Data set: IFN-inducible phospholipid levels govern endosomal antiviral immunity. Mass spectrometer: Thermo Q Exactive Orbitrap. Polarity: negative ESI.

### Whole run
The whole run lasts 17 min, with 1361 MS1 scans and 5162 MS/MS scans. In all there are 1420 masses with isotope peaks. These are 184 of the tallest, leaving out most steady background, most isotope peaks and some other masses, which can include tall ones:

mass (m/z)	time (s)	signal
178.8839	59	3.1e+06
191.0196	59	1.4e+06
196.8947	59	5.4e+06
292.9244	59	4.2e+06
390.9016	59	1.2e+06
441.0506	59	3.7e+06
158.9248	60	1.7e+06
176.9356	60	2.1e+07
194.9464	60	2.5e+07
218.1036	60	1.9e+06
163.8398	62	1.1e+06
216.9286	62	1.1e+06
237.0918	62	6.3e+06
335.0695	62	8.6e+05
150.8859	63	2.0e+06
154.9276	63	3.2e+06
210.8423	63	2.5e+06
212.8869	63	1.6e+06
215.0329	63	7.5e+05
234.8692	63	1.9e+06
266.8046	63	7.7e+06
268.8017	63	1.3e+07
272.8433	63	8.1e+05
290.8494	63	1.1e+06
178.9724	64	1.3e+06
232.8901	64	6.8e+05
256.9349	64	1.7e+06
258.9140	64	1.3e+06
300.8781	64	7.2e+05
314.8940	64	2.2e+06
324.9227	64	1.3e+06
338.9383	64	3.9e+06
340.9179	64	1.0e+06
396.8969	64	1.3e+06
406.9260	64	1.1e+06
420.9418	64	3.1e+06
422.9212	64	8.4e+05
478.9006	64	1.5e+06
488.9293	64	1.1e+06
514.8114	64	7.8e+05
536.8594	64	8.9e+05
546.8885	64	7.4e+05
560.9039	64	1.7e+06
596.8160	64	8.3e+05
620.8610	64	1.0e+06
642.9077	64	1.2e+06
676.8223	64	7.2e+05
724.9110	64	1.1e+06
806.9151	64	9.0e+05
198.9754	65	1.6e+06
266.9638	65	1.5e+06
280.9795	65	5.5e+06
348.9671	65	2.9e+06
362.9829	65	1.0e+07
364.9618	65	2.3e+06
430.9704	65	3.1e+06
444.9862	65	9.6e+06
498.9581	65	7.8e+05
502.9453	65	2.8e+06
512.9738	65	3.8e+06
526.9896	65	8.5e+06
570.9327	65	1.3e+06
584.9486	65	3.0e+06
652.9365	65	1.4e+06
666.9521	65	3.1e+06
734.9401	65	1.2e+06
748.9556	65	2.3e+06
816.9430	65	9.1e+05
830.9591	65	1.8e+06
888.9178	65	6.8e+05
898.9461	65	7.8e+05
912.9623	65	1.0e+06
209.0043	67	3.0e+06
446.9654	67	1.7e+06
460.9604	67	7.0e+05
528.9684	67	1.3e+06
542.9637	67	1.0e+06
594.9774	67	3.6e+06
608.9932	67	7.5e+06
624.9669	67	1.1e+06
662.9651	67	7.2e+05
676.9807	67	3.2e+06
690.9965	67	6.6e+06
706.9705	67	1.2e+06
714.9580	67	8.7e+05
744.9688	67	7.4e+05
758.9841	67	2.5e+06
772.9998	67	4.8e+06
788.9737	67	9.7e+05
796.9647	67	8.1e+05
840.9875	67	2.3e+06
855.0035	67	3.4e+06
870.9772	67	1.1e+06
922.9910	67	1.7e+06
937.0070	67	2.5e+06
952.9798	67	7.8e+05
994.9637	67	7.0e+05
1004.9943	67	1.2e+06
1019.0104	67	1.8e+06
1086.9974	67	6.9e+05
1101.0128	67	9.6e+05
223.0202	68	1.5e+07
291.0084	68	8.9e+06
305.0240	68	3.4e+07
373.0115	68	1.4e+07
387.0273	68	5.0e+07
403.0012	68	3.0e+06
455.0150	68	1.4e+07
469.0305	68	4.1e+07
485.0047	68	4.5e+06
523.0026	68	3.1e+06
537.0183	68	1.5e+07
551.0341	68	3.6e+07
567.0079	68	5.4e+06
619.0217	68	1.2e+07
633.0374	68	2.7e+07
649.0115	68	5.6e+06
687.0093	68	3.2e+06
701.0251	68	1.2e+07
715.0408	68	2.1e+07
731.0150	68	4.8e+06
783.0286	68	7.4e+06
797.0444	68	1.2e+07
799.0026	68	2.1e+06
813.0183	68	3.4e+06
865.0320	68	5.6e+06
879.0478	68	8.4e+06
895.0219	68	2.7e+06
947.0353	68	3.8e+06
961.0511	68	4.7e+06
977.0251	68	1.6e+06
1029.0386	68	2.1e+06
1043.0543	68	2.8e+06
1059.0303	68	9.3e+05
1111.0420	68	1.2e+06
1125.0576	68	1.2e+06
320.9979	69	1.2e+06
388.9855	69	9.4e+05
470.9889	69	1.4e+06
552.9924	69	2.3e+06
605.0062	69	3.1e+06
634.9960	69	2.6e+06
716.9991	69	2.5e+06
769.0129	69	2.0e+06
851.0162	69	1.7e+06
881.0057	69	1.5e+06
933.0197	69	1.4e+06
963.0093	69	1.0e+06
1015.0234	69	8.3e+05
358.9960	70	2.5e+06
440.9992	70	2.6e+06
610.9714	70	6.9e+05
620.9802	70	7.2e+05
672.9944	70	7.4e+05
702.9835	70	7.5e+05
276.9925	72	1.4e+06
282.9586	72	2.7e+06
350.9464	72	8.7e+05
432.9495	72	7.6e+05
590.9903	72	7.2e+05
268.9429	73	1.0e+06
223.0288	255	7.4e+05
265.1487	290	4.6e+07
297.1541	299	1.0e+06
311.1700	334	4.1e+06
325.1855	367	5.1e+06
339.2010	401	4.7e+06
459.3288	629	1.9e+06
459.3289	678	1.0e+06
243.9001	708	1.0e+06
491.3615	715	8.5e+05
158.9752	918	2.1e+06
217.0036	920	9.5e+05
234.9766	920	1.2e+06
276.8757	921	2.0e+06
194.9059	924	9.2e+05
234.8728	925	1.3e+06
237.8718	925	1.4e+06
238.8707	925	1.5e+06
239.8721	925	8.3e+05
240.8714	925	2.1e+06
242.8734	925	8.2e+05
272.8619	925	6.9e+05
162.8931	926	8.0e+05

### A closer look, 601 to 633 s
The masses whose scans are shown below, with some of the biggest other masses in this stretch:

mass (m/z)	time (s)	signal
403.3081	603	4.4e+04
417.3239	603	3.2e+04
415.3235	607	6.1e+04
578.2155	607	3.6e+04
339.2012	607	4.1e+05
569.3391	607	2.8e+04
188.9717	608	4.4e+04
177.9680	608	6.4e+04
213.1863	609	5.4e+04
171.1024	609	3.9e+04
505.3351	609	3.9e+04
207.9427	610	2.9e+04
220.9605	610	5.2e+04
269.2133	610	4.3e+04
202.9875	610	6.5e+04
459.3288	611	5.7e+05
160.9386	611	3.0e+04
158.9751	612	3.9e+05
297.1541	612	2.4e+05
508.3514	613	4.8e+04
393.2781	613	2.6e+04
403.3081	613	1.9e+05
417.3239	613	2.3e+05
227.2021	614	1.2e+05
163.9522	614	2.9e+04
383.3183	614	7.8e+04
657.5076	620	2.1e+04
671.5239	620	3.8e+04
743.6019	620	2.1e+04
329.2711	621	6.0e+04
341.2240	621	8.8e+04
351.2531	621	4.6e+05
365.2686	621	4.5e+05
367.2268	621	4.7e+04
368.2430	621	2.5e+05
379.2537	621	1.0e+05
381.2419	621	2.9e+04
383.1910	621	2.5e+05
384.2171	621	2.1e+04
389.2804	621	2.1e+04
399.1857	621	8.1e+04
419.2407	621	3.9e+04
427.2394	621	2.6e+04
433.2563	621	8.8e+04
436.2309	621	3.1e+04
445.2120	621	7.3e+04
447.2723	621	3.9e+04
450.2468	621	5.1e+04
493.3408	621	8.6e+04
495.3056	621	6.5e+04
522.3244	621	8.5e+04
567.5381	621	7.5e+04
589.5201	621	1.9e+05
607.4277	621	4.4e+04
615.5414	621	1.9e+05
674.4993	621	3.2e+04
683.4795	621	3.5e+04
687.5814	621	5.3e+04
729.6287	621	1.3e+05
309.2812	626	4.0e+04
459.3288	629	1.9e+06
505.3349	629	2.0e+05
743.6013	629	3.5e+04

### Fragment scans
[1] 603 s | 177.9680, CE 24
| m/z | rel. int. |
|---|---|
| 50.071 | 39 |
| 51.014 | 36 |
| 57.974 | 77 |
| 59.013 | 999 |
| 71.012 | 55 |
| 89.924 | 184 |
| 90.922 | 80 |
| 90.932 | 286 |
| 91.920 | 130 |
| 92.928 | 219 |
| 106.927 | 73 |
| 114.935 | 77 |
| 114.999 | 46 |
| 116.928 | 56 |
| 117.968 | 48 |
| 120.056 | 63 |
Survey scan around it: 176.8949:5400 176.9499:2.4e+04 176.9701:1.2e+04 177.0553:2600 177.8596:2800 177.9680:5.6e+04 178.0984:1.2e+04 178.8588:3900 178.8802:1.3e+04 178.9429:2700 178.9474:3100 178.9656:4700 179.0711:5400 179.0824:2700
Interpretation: Reads as inorganic or metal-containing ion.

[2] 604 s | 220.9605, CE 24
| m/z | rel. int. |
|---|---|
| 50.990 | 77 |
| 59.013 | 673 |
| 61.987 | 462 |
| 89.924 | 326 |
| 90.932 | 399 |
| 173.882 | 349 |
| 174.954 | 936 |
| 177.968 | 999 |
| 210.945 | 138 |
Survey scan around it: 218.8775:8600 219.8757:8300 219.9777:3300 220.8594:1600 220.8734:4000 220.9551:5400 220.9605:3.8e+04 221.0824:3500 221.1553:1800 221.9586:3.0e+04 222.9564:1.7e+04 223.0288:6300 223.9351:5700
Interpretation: Reads as inorganic or metal-containing ion.

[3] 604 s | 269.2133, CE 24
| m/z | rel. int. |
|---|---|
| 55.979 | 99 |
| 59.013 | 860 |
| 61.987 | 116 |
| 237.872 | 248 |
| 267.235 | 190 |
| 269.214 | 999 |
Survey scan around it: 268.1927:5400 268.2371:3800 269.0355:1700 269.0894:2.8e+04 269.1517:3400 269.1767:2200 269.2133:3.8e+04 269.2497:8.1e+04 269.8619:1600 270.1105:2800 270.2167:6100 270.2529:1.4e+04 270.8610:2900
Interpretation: Tentative formulas, best first: C16H29O3- 0.41. The spectrum may be mixed.

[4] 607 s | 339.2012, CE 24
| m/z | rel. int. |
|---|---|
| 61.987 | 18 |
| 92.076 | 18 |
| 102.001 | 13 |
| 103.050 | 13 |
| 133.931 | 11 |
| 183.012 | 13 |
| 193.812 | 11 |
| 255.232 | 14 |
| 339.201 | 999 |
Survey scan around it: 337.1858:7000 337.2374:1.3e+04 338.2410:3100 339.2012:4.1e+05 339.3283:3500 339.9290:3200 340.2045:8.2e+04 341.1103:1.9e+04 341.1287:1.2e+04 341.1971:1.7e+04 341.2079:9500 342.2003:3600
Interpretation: Tentative composition C19H31O3S-. A better scan would help confirm this.

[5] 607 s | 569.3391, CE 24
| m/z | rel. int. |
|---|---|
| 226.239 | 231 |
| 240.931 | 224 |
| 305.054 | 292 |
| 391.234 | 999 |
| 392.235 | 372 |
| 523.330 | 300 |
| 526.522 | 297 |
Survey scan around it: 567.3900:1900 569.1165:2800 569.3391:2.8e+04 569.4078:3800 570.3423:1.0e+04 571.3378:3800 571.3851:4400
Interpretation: Tentative formulas, best first: C27H55O8P2- 0.32.

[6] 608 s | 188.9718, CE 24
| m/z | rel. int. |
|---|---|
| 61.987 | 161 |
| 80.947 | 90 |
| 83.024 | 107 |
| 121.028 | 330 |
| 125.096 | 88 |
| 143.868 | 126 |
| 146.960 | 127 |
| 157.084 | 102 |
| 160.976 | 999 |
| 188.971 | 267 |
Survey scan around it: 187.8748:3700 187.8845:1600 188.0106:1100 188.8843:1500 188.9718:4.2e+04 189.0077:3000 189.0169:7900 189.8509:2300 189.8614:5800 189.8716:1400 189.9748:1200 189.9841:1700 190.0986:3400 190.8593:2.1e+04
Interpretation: Precursor loses CO to 160.976.

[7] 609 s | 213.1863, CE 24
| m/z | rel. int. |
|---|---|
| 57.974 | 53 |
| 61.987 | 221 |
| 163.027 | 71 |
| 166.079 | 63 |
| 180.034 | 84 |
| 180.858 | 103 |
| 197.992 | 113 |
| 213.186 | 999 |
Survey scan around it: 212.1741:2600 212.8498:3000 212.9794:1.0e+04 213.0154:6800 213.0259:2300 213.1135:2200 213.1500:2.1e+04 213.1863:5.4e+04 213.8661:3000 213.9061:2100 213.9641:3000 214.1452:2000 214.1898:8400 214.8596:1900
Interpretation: Tentative composition C13H25O2-. A better scan would help confirm this. The spectrum may be mixed.

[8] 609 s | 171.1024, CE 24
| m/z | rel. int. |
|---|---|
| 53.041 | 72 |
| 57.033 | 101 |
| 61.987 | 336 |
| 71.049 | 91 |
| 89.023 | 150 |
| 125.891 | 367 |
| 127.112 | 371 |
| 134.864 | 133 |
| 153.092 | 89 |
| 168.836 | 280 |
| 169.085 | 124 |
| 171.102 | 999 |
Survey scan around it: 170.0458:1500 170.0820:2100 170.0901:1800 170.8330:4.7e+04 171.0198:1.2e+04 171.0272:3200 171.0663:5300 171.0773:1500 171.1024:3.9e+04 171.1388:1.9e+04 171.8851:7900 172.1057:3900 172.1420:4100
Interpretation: Precursor loses CO2 to 127.112. The spectrum may be mixed.

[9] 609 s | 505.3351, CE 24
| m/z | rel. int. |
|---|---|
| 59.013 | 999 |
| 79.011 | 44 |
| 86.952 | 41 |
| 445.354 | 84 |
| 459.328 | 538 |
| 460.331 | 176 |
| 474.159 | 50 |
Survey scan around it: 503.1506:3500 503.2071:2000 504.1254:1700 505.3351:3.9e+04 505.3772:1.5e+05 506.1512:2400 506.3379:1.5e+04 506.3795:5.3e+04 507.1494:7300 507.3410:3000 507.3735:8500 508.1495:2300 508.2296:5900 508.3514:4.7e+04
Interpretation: Precursor loses CH2O2 to 459.328. The spectrum may be mixed.

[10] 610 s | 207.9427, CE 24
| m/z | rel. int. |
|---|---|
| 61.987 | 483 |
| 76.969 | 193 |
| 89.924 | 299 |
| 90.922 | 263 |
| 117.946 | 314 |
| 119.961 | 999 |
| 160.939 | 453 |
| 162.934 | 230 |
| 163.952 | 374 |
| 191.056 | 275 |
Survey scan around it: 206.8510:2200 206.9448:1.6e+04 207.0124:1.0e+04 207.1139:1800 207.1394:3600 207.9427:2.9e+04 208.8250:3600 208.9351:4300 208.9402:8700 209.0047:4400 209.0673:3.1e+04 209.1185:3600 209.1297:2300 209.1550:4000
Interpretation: Reads as inorganic or metal-containing ion.

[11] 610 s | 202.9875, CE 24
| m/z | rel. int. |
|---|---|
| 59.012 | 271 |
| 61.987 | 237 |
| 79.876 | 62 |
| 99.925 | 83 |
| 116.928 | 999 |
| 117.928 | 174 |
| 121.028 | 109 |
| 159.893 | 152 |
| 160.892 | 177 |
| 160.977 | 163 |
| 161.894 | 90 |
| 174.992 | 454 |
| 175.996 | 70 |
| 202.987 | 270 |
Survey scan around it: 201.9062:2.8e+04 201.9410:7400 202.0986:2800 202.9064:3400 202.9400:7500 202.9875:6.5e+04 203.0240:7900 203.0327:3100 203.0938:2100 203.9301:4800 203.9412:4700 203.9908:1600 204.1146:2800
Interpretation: Precursor loses CO to 174.992, C2H2O to 160.977.

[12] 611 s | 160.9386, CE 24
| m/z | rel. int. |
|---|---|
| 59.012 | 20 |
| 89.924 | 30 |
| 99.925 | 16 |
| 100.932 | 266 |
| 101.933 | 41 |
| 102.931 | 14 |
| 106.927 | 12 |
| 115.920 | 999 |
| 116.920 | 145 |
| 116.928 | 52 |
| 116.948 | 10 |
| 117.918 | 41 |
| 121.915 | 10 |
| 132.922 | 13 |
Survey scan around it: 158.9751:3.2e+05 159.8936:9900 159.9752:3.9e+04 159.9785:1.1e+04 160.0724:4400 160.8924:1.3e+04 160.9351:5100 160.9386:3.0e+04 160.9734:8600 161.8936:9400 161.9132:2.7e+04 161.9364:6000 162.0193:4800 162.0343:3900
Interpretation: Reads as inorganic or metal-containing ion. The spectrum may be mixed.

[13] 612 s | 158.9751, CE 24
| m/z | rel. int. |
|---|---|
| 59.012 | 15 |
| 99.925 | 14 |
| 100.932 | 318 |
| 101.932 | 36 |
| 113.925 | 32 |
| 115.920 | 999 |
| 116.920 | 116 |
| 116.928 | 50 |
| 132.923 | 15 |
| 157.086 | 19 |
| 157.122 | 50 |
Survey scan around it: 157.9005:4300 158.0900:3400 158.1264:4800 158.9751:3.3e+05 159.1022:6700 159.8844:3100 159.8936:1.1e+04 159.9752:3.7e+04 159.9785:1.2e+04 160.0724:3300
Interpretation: Reads as inorganic or metal-containing ion.

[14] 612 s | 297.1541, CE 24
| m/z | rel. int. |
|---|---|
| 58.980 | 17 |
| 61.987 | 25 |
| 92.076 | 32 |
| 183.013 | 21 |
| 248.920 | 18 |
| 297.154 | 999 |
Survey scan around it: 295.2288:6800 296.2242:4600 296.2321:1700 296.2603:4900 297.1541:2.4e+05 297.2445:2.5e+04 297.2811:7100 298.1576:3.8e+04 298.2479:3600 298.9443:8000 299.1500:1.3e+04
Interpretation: Composition C16H25O3S-; not identified further. A better scan would help confirm this.

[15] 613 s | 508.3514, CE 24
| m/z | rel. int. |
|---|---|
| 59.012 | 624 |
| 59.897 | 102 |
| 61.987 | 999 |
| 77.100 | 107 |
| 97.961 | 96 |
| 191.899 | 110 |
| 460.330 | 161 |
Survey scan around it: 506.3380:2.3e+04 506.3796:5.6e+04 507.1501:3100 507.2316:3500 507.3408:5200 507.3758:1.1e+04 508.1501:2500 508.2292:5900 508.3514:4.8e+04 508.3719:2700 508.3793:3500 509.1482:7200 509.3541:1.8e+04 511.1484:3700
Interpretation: Tentative formulas, best first: C25H50NO9- 0.28.

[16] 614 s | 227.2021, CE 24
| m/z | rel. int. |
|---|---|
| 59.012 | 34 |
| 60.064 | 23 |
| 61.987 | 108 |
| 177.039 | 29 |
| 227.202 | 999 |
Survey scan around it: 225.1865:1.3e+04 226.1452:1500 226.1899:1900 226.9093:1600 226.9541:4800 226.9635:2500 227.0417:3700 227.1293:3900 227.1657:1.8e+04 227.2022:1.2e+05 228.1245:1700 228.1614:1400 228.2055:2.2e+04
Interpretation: Tentative composition C14H27O2-.

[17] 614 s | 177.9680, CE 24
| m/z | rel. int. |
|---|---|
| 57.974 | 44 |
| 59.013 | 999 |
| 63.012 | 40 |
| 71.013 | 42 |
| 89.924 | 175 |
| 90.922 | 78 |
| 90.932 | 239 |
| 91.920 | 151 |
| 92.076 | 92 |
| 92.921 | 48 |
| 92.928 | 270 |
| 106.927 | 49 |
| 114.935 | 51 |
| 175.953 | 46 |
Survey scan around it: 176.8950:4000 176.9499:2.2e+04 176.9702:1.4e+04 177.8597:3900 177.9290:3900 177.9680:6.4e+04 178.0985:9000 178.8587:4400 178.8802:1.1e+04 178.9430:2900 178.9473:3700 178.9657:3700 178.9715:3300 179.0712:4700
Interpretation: Reads as inorganic or metal-containing ion.

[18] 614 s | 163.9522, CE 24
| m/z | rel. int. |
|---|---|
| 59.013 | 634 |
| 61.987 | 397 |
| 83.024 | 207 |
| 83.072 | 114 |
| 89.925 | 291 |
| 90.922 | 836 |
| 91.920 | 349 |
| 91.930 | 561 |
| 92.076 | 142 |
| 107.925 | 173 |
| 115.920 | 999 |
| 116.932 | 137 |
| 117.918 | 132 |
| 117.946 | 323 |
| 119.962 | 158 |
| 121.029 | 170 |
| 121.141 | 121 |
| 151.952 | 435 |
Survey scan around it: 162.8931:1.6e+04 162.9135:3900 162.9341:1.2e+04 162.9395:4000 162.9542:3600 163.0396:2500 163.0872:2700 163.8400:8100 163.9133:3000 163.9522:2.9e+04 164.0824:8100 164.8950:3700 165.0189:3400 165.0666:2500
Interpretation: Reads as inorganic or metal-containing ion.

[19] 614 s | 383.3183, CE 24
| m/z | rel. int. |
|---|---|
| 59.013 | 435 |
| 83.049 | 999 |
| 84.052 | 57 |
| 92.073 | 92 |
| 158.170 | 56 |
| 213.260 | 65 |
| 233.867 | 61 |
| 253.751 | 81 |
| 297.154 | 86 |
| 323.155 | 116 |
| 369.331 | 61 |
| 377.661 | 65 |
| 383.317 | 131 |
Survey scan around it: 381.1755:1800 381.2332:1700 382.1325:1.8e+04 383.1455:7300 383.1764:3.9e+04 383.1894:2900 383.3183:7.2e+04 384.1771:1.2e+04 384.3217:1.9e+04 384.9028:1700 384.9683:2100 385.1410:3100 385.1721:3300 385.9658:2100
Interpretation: Tentative composition C23H43O4-.
Fragment ions: 59.013: C2H3O2-; 83.049: C5H7O-; 213.260: C15H33-; 383.317: C23H43O4- (precursor)
Chance of each structure for C23H44O4 [M-H]-: 6-heptadecan-9-yloxy-6-oxohexanoic acid, CCCCCCCCC(CCCCCCCC)OC(=O)CCCCC(=O)O: 7%; 6-heptadecoxy-6-oxohexanoic acid, CCCCCCCCCCCCCCCCCOC(=O)CCCCC(=O)O: 3%; not listed: 90%

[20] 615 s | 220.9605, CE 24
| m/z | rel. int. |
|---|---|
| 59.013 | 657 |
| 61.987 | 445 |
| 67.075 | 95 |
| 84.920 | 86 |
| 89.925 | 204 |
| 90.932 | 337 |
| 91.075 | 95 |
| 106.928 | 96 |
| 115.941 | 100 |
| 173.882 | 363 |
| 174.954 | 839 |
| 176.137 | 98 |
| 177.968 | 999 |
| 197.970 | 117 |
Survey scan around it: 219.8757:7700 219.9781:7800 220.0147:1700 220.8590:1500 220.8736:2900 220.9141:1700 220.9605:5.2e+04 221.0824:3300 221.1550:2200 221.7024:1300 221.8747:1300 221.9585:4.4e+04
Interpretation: Reads as inorganic or metal-containing ion.

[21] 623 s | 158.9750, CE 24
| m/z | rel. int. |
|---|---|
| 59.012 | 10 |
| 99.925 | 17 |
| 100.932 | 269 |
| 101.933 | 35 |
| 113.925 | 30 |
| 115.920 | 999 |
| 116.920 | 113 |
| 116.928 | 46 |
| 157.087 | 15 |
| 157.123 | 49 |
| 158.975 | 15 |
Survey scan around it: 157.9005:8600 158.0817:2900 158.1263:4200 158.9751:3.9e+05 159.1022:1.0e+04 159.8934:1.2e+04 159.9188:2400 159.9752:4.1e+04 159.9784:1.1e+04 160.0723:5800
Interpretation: Reads as inorganic or metal-containing ion.

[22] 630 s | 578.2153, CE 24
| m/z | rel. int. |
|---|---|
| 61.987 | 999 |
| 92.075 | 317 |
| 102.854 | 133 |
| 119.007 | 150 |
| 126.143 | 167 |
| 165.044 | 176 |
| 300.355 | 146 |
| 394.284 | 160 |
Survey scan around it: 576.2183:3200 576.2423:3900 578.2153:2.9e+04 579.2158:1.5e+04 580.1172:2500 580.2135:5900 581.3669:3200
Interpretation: Unknown.

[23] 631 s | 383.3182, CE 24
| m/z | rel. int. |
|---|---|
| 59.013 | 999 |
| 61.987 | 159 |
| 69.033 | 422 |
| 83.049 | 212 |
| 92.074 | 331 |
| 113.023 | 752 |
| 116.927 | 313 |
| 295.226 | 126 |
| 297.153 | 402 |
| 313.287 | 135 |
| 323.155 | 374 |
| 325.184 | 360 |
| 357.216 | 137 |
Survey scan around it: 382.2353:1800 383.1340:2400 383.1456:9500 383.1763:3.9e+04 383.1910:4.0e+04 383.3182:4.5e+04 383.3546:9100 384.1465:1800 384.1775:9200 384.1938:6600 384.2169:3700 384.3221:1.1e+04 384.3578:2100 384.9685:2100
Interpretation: Tentative composition C23H43O4-. Class: Fatty Acyls. The spectrum may be mixed.
Fragment ions: 59.013: C2H3O2-; 69.033: C4H5O-; 83.049: C5H7O-; 113.023: C5H5O3-; 295.226: C18H31O3-

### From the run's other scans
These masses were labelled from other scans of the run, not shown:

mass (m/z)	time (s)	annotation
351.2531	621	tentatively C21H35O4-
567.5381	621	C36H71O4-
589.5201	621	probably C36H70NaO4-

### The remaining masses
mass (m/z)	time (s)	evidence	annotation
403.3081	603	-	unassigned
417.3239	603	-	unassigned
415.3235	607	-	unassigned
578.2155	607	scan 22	unassigned
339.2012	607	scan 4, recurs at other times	tentatively C19H31O3S- (perhaps background, or a peak's tail)
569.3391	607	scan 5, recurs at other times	unassigned (perhaps background, or a peak's tail)
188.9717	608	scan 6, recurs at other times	unassigned (perhaps background, or a peak's tail)
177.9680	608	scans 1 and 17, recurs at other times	probably an inorganic or metal-containing ion (perhaps background, or a peak's tail)
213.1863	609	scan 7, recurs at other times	tentatively C13H25O2- (the spectrum may be mixed) (perhaps background, or a peak's tail)
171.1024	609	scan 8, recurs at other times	unassigned (perhaps background, or a peak's tail)
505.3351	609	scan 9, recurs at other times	unassigned (perhaps background, or a peak's tail)
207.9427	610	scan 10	probably an inorganic or metal-containing ion
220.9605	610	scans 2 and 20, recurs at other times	probably an inorganic or metal-containing ion (perhaps background, or a peak's tail)
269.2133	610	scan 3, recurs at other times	unassigned (perhaps background, or a peak's tail)
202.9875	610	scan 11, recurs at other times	unassigned (perhaps background, or a peak's tail)
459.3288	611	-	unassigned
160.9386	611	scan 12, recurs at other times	probably an inorganic or metal-containing ion (perhaps background, or a peak's tail)
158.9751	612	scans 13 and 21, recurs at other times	probably an inorganic or metal-containing ion (perhaps background, or a peak's tail)
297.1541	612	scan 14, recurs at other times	probably C16H25O3S- (perhaps background, or a peak's tail)
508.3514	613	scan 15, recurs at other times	unassigned (perhaps background, or a peak's tail)
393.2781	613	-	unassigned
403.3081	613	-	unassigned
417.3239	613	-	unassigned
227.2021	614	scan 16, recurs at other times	tentatively C14H27O2- (perhaps background, or a peak's tail)
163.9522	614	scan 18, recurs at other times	probably an inorganic or metal-containing ion (perhaps background, or a peak's tail)
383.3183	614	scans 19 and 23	tentatively C23H43O4-
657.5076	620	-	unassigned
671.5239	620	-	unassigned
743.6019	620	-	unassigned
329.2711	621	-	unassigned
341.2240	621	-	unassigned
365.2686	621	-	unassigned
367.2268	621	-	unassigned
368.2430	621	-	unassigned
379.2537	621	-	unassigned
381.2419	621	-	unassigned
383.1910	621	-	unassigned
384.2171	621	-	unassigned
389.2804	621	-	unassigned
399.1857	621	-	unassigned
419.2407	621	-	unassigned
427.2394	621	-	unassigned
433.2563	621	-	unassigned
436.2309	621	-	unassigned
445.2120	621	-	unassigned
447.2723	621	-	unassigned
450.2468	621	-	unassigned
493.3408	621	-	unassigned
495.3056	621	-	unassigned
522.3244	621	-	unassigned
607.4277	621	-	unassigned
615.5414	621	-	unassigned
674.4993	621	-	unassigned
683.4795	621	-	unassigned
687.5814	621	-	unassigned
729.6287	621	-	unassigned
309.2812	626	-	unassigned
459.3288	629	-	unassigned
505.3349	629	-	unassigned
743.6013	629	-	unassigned